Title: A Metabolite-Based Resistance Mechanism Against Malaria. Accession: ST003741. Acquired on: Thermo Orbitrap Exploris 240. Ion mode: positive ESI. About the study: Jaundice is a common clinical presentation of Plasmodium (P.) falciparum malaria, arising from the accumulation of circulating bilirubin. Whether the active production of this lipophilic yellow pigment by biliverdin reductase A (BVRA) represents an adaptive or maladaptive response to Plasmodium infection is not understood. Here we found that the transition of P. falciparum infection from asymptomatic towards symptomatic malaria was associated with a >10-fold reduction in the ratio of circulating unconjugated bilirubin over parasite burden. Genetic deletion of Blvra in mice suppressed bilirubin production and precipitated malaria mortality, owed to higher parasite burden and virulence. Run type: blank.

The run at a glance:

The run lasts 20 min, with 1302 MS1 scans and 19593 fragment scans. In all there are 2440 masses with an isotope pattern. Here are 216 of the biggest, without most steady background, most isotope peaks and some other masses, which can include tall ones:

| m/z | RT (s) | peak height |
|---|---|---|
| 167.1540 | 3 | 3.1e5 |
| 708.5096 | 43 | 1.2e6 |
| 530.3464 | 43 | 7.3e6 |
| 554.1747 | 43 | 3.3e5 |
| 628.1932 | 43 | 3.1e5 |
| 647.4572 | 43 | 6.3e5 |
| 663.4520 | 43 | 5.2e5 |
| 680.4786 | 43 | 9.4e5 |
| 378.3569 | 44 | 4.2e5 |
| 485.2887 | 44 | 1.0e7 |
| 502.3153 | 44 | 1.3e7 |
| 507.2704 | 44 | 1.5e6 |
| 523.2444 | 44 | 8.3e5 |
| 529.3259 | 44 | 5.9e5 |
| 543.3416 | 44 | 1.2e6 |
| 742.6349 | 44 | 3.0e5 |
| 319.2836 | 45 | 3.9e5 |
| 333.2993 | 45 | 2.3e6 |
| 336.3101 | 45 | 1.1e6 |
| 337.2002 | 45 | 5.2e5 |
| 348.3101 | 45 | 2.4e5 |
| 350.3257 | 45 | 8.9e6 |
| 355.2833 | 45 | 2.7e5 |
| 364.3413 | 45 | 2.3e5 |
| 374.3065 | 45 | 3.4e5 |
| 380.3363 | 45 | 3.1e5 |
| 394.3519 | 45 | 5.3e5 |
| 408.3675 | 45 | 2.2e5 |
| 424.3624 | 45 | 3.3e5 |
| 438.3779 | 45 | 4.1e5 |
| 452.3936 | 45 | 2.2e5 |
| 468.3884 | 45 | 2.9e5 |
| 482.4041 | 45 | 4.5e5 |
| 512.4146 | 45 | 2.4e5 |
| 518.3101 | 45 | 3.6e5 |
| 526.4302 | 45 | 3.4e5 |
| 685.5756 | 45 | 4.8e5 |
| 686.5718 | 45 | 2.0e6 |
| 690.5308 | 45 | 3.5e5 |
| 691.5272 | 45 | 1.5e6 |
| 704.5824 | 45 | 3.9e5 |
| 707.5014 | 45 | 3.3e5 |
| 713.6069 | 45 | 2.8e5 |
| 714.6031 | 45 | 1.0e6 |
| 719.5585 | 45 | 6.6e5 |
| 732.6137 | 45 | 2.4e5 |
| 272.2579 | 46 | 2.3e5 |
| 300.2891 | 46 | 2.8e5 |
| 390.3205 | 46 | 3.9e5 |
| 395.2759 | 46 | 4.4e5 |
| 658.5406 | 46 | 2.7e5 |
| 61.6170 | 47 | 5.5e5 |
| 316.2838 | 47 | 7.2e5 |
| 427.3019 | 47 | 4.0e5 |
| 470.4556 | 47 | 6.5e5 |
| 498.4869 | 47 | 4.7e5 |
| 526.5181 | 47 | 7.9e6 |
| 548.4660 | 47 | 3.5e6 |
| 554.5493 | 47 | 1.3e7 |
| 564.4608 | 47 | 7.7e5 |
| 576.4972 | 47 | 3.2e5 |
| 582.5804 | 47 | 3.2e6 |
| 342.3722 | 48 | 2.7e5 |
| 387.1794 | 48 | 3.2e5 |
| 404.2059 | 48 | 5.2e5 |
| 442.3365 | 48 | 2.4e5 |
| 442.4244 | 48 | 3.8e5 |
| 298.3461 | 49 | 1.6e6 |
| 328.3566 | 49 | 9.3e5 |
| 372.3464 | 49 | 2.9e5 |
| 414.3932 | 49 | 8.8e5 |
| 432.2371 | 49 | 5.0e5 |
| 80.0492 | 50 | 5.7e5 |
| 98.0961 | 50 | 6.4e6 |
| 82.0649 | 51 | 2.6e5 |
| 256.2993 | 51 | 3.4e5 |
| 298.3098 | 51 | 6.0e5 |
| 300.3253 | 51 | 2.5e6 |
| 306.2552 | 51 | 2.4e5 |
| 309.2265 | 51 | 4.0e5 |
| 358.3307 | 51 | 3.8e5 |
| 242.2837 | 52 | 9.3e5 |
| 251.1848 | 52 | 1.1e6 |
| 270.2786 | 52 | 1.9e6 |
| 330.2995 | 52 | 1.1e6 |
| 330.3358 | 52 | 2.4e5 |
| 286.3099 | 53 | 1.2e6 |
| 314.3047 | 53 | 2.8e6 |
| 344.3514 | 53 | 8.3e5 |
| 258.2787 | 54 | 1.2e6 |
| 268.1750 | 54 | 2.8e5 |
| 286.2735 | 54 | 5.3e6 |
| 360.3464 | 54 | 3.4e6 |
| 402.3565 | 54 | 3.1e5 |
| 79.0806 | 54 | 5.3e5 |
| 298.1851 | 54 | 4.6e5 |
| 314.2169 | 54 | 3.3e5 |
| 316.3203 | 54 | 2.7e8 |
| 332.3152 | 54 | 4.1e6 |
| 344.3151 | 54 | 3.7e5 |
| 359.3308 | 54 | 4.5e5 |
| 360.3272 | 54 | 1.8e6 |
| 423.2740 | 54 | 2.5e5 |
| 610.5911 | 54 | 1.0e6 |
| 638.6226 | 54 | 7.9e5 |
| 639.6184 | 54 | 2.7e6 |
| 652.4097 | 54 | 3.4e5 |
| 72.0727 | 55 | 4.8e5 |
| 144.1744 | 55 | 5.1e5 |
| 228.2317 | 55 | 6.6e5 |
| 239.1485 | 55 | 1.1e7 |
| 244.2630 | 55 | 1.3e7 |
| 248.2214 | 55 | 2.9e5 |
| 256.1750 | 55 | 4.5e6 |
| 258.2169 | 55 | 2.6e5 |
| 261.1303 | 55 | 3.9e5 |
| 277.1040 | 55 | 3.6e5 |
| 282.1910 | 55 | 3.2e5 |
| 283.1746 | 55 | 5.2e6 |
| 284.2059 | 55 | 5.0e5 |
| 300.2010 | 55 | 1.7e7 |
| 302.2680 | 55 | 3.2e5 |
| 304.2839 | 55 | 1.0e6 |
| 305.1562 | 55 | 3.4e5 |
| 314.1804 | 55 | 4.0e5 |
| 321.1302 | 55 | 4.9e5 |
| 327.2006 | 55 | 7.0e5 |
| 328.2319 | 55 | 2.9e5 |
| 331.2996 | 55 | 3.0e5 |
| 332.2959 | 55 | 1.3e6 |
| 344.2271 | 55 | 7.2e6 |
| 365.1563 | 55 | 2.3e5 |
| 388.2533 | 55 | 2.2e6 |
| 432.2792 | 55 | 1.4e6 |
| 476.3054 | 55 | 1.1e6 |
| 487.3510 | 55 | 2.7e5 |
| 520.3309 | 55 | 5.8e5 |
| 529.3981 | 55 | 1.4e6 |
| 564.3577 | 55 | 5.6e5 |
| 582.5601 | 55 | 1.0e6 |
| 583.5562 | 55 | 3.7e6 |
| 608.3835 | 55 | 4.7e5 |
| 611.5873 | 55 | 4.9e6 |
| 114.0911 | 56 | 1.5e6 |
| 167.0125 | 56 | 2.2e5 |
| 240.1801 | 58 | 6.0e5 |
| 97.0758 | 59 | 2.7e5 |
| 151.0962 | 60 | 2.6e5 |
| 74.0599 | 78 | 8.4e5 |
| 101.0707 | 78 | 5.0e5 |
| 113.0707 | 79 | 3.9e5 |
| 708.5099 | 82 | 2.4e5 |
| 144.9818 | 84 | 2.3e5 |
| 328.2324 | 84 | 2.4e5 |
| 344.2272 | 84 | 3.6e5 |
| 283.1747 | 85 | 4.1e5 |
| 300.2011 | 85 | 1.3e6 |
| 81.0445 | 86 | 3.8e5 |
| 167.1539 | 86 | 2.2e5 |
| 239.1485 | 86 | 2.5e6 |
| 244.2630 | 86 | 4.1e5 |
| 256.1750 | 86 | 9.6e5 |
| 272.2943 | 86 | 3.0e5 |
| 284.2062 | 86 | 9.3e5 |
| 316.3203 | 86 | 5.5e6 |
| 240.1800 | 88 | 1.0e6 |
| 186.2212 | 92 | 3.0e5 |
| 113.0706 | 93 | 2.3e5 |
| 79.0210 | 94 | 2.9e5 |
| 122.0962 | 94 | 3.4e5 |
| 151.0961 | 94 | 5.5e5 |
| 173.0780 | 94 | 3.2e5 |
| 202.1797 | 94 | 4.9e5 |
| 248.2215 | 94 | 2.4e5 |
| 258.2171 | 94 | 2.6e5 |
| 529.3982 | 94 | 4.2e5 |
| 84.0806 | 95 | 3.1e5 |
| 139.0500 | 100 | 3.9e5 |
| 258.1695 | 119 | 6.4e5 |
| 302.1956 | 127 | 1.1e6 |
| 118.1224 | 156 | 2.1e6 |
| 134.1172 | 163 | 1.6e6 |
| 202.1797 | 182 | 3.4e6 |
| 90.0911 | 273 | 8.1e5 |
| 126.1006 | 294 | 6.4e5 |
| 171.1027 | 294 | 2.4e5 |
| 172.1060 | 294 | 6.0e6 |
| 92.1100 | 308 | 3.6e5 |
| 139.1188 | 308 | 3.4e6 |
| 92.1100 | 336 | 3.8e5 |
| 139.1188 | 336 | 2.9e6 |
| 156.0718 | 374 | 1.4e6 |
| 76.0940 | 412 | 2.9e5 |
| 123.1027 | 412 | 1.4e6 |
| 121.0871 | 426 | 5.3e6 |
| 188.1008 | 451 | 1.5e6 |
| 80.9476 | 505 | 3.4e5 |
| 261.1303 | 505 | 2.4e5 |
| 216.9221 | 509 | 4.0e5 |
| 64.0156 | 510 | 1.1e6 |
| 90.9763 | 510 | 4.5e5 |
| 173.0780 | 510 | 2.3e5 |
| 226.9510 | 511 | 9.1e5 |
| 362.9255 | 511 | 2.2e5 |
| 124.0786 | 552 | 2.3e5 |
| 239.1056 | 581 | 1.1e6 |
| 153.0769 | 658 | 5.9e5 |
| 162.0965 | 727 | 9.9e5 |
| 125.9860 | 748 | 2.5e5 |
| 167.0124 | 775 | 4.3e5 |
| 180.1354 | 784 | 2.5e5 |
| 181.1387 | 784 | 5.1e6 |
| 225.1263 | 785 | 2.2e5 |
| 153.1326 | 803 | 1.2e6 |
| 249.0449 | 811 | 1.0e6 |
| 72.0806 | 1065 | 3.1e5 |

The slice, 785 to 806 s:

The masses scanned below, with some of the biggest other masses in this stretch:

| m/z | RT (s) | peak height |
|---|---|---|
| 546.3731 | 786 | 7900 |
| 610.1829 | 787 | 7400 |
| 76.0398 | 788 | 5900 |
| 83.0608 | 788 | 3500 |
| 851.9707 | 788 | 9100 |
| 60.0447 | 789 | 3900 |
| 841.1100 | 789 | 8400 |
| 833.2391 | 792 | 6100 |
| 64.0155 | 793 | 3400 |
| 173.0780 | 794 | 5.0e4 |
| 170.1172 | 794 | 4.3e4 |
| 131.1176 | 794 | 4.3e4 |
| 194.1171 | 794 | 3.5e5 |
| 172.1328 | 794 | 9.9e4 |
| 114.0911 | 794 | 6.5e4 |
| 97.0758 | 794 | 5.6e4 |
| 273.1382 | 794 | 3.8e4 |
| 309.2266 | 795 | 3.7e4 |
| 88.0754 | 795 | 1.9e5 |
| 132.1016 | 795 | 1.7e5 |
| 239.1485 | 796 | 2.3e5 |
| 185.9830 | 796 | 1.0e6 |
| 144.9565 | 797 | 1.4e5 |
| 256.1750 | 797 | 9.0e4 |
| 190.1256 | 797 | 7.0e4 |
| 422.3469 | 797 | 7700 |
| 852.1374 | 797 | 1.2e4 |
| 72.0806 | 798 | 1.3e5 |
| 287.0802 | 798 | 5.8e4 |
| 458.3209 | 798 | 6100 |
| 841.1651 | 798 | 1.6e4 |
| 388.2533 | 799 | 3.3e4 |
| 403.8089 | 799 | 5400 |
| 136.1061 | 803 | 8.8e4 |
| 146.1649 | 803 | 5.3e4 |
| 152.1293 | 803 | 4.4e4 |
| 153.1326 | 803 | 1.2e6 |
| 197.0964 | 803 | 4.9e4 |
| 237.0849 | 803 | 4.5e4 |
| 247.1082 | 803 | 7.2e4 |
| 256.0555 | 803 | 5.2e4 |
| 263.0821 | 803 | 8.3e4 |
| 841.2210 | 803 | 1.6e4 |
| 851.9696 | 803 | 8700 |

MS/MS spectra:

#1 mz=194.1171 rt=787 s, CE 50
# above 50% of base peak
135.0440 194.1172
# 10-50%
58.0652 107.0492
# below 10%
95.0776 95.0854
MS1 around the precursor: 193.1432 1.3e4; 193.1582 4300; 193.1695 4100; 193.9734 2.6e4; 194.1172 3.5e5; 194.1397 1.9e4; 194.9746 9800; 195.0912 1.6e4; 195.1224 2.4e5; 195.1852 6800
Mass differences fit C3H9N to 135.0440. No formula scored well. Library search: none.

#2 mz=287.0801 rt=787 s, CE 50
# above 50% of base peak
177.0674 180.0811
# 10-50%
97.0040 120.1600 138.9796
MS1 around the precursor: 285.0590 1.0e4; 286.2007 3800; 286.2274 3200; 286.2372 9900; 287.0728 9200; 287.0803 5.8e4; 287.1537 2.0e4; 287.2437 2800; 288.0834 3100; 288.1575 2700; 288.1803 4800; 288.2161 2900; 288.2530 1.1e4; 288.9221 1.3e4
Ion formula probably C9H21O6P2+. A better scan would help confirm this.

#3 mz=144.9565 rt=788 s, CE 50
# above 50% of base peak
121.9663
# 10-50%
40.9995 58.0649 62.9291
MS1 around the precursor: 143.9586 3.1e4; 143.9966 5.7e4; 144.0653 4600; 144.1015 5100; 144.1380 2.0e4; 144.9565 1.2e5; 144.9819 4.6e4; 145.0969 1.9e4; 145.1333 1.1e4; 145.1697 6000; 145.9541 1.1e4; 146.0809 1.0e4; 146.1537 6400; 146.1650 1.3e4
Likely inorganic or metal-containing ion. (p = 0.80)

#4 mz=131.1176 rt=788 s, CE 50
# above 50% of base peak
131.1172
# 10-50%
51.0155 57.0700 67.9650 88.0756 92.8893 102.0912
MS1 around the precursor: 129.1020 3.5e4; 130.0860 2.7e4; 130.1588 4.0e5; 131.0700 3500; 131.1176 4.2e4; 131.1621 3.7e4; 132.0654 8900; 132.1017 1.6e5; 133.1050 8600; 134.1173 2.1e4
Ion C6H15N2O+, likely [M+H]+ of C6H14N2O; structure open. (p = 0.78).
Peak assignments: 57.0700 C4H9+; 88.0756 C4H10NO+; 102.0912 C5H12NO+; 131.1172 precursor

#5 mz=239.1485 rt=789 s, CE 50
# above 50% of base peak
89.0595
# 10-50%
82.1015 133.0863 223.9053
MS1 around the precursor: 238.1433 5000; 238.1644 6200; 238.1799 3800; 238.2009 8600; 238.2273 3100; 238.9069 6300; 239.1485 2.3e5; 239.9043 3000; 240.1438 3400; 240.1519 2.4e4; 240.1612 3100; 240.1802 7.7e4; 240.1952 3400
Ion C10H23O6+, likely [M+H]+ of C10H22O6; structure open. (p = 0.88).
Peak assignments: 89.0595 C4H9O2+; 133.0863 C6H13O3+
Chance of each structure for C10H22O6 [M+H]+: pentaethylene glycol, OCCOCCOCCOCCOCCO 0.37; not listed 0.63

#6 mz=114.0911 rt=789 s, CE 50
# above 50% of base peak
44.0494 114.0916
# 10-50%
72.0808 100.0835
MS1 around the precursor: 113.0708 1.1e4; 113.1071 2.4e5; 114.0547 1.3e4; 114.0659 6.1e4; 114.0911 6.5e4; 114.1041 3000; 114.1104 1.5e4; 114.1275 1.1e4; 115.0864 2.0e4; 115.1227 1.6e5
Ion C6H12NO+, likely [M+H]+ of C6H11NO; structure open. (p = 0.77) The spectrum may be mixed.
Peak assignments: 44.0494 C2H6N+; 72.0808 C4H10N+; 114.0916 precursor
Chance of each structure for C6H11NO [M+H]+: 1-(2,3-dimethylaziridin-1-yl)ethanone, CC(=O)N1C(C)C1C 0.14; 1-(2,2-dimethylaziridin-1-yl)ethanone, CC(=O)N1CC1(C)C 0.07; N-acetylpyrrolidine, CC(=O)N1CCCC1 0.05; not listed 0.74

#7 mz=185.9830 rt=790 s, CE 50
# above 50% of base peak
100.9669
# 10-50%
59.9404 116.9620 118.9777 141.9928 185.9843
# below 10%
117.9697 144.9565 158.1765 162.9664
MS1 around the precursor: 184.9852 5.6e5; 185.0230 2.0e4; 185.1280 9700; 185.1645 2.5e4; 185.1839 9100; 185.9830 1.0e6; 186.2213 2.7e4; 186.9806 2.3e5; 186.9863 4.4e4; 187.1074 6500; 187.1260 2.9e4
Likely inorganic or metal-containing ion. (p = 0.80)

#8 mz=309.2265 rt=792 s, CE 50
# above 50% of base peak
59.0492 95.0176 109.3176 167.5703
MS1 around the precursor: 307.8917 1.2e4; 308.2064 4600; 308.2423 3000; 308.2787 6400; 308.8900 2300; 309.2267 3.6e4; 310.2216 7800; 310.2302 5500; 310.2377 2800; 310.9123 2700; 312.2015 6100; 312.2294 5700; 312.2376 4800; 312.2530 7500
Ion formula probably C15H33O6+. A better scan would help confirm this. Some main peaks are unassigned, so the spectrum may be mixed.

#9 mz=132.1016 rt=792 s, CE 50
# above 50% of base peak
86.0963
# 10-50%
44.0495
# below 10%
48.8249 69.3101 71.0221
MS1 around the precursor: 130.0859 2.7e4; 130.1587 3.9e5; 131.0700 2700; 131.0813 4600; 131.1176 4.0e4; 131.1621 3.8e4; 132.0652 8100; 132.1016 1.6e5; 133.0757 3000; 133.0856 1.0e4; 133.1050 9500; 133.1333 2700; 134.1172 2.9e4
Ion C6H14NO2+, likely [M+H]+ of C6H13NO2; structure open. (p = 0.73).
Peak assignments: 44.0495 C2H6N+; 86.0963 C5H12N+
Chance of each structure for C6H13NO2 [M+H]+: Isoleucine, CCC(C)C(N)C(=O)O 0.26; Leucine, CC(C)CC(N)C(=O)O 0.04; not listed 0.70

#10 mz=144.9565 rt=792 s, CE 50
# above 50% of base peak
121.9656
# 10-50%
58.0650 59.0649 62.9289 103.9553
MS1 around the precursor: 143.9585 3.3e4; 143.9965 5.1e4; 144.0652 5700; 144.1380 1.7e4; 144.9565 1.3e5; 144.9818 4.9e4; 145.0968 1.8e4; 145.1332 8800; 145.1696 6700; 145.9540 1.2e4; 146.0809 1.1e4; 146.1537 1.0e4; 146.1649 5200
Likely inorganic or metal-containing ion. (p = 0.80)

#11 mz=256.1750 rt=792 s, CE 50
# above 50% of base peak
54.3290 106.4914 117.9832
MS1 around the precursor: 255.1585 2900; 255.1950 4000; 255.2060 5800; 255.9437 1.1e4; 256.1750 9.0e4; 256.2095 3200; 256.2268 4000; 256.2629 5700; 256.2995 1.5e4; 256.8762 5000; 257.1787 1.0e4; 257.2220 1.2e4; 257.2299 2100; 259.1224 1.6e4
Ion formula probably C10H26NO6+. This ion alone may not settle the call. Some main peaks are unassigned, so the spectrum may be mixed.

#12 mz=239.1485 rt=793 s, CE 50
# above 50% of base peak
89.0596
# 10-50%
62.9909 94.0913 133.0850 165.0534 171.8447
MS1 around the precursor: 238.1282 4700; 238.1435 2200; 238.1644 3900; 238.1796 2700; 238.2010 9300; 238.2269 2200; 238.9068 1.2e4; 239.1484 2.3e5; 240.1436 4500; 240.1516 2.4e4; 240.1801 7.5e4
[M+H]+ of C10H22O6; best candidate, uncertain: pentaethylene glycol, OCCOCCOCCOCCOCCO. (p = 0.51).
Peak assignments: 89.0596 C4H9O2+; 133.0850 C6H13O3+
Chance of each structure for C10H22O6 [M+H]+: pentaethylene glycol, OCCOCCOCCOCCOCCO 0.51; not listed 0.49

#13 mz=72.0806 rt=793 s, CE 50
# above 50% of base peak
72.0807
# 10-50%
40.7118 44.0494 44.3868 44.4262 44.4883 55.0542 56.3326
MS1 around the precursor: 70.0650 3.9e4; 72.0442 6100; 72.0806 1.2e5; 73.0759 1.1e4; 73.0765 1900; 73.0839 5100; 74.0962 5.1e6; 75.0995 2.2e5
Ion C4H10N+, likely [M+H]+ of C4H9N; structure open.

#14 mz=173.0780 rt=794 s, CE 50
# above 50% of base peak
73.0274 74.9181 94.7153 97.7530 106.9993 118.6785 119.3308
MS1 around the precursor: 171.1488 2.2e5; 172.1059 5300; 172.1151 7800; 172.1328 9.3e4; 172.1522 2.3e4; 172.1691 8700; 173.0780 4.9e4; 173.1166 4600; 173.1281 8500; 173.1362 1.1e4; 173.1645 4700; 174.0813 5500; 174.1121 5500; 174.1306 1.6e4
Composition C6H14NaO4+; not identified further. This ion alone may not settle the call. Some main peaks are unassigned, so the spectrum may be mixed.

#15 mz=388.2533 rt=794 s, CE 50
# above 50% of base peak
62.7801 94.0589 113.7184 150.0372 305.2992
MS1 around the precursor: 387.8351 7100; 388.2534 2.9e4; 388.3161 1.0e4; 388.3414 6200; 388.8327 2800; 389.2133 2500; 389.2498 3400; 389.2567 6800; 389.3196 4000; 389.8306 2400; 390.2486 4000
Ion formula probably C16H38NO9+. A better scan would help confirm this. Some main peaks are unassigned, so the spectrum may be mixed.

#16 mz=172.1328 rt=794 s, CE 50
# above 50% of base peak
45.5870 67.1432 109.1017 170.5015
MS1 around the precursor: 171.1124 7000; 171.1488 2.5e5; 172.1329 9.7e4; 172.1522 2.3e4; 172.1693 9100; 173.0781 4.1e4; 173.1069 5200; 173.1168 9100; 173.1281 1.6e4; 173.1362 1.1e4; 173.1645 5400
Composition C9H18NO2+; not identified further. A better scan would help confirm this. Some main peaks are unassigned, so the spectrum may be mixed.

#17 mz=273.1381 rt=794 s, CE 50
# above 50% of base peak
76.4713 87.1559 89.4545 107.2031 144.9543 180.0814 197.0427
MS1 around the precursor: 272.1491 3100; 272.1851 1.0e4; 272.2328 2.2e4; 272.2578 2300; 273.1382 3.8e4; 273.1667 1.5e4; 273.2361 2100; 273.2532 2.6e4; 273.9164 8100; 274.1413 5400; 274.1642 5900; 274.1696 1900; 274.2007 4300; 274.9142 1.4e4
Ion formula probably C19H17N2+. A better scan would help confirm this. Some main peaks are unassigned, so the spectrum may be mixed. The spectrum may be mixed.

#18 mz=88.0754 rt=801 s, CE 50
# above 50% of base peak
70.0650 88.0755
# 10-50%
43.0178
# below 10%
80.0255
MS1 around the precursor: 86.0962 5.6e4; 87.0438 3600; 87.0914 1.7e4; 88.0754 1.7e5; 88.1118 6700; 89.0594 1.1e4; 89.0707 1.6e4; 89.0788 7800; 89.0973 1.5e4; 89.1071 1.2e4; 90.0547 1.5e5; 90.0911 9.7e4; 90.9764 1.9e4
Ion C4H10NO+, likely [M+H]+ of C4H9NO; structure open. (p = 0.73).
Peak assignments: 43.0178 C2H3O+; 70.0650 C4H8N+; 88.0755 precursor
Chance of each structure for C4H9NO [M+H]+: 2-(1-Aziridinyl)ethanol, OCCN1CC1 0.21; not listed 0.79

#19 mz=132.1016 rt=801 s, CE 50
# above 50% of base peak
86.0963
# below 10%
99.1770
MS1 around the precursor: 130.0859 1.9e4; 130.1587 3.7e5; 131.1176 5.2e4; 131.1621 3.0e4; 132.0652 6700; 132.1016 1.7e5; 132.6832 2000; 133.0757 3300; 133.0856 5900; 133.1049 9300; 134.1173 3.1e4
Ion C6H14NO2+, likely [M+H]+ of C6H13NO2; structure open. A better scan would help confirm this. (p = 0.92).
Peak assignments: 86.0963 C5H12N+
Chance of each structure for C6H13NO2 [M+H]+: Isoleucine, CCC(C)C(N)C(=O)O 0.48; Leucine, CC(C)CC(N)C(=O)O 0.08; Norleucine, CCCCC(N)C(=O)O 0.03; not listed 0.41

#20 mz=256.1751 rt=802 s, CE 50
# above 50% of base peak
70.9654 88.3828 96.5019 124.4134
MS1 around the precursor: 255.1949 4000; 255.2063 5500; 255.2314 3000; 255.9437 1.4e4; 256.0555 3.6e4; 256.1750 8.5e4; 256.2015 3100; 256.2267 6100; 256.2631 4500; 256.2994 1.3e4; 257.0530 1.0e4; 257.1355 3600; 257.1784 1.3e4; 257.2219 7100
Composition C10H26NO6+; not identified further. This ion alone may not settle the call. Some main peaks are unassigned, so the spectrum may be mixed.

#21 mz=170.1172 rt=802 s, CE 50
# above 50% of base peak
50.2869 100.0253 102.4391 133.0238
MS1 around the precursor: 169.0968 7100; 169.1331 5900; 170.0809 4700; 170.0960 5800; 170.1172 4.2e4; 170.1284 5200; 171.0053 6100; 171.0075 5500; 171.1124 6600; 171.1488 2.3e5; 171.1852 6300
Composition C9H16NO2+; not identified further. A better scan would help confirm this. Some main peaks are unassigned, so the spectrum may be mixed.

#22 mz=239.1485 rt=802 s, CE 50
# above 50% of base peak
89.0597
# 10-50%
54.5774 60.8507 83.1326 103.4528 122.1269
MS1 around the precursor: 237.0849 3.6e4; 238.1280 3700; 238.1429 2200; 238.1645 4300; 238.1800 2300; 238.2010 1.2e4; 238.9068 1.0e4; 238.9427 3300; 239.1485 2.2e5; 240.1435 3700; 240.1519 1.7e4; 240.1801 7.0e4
Composition C10H23O6+; not identified further. A better scan would help confirm this. (p = 0.96).
Peak assignments: 89.0597 C4H9O2+
Chance of each structure for C10H22O6 [M+H]+: pentaethylene glycol, OCCOCCOCCOCCOCCO 0.47; not listed 0.53

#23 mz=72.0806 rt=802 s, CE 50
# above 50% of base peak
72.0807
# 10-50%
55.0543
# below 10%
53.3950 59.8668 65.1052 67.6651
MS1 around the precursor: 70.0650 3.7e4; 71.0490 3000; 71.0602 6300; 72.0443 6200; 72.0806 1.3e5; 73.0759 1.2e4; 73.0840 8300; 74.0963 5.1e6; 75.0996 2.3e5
Composition C4H10N+; not identified further. A better scan would help confirm this.

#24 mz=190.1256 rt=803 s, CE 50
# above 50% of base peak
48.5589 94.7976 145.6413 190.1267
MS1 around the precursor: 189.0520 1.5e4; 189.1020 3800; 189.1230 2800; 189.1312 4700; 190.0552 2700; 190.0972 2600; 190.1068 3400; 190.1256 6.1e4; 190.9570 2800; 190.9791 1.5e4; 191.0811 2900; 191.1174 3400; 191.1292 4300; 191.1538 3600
Composition C9H20NOS+; not identified further. A better scan would help confirm this. Some main peaks are unassigned, so the spectrum may be mixed.

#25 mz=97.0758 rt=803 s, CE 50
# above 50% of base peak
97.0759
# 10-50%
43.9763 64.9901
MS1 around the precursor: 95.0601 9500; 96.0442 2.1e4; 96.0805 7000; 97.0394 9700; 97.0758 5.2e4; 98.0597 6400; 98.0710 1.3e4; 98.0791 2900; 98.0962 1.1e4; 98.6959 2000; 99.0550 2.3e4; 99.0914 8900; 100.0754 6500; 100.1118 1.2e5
Composition C5H9N2+; not identified further. A better scan would help confirm this.

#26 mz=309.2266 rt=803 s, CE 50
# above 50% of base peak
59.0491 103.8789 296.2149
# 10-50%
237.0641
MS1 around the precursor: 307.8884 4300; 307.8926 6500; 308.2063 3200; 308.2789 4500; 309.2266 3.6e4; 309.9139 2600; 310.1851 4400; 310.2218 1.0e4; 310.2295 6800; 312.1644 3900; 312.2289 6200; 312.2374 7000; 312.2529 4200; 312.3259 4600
Ion formula probably C15H33O6+. Some main peaks are unassigned, so the spectrum may be mixed.

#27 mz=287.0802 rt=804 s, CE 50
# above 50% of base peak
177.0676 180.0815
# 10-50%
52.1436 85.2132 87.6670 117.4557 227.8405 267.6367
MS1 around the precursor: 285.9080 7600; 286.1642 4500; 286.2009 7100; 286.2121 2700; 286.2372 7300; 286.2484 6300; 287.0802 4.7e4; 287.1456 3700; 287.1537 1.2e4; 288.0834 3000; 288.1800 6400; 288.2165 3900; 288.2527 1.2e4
Ion formula probably C9H21O6P2+. A better scan would help confirm this. Some main peaks are unassigned, so the spectrum may be mixed.

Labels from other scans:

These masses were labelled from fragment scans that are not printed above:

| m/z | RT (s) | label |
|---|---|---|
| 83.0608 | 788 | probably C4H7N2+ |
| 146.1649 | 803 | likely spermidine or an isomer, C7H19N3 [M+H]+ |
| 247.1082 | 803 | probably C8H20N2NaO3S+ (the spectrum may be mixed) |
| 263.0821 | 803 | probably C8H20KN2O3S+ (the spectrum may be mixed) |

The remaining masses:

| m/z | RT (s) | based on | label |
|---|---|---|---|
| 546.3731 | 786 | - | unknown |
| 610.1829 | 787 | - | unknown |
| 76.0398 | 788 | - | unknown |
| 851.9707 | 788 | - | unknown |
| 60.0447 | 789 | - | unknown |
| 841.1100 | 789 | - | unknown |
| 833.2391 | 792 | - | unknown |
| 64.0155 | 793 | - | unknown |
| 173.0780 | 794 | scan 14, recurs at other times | probably C6H14NaO4+ (the spectrum may be mixed) (perhaps background, or a peak's tail) |
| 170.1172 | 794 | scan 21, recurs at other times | probably C9H16NO2+ (the spectrum may be mixed) (perhaps background, or a peak's tail) |
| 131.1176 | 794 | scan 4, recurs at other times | probably C6H14N2O [M+H]+ (perhaps background, or a peak's tail) |
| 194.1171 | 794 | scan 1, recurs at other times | unknown (perhaps background, or a peak's tail) |
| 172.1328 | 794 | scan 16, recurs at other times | probably C9H18NO2+ (the spectrum may be mixed) (perhaps background, or a peak's tail) |
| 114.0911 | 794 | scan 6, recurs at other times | probably C6H11NO [M+H]+ (the spectrum may be mixed) (perhaps background, or a peak's tail) |
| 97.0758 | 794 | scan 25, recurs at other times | probably C5H9N2+ (perhaps background, or a peak's tail) |
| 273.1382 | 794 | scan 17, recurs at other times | tentatively C19H17N2+ (the spectrum may be mixed) (perhaps background, or a peak's tail) |
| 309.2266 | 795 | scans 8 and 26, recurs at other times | tentatively C15H33O6+ (the spectrum may be mixed) (perhaps background, or a peak's tail) |
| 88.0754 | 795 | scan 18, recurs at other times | probably C4H9NO [M+H]+ (perhaps background, or a peak's tail) |
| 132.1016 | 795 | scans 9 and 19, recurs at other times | probably C6H13NO2 [M+H]+ (perhaps background, or a peak's tail) |
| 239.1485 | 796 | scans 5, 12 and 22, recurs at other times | tentatively pentaethylene glycol, C10H22O6 [M+H]+, usually a lab contaminant (perhaps background, or a peak's tail) |
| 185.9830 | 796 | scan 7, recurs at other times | probably an inorganic or metal-containing ion (perhaps background, or a peak's tail) |
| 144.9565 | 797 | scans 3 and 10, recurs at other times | probably an inorganic or metal-containing ion (perhaps background, or a peak's tail) |
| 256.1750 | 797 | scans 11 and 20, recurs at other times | tentatively C10H26NO6+ (the spectrum may be mixed) (perhaps background, or a peak's tail) |
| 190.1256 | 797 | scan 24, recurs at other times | probably C9H20NOS+ (the spectrum may be mixed) (perhaps background, or a peak's tail) |
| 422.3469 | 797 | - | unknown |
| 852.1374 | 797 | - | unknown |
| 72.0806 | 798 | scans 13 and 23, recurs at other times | probably C4H9N [M+H]+ (perhaps background, or a peak's tail) |
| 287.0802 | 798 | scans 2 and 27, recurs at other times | tentatively C9H21O6P2+ (perhaps background, or a peak's tail) |
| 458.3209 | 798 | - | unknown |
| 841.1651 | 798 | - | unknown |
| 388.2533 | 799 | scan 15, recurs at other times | tentatively C16H38NO9+ (the spectrum may be mixed) (perhaps background, or a peak's tail) |
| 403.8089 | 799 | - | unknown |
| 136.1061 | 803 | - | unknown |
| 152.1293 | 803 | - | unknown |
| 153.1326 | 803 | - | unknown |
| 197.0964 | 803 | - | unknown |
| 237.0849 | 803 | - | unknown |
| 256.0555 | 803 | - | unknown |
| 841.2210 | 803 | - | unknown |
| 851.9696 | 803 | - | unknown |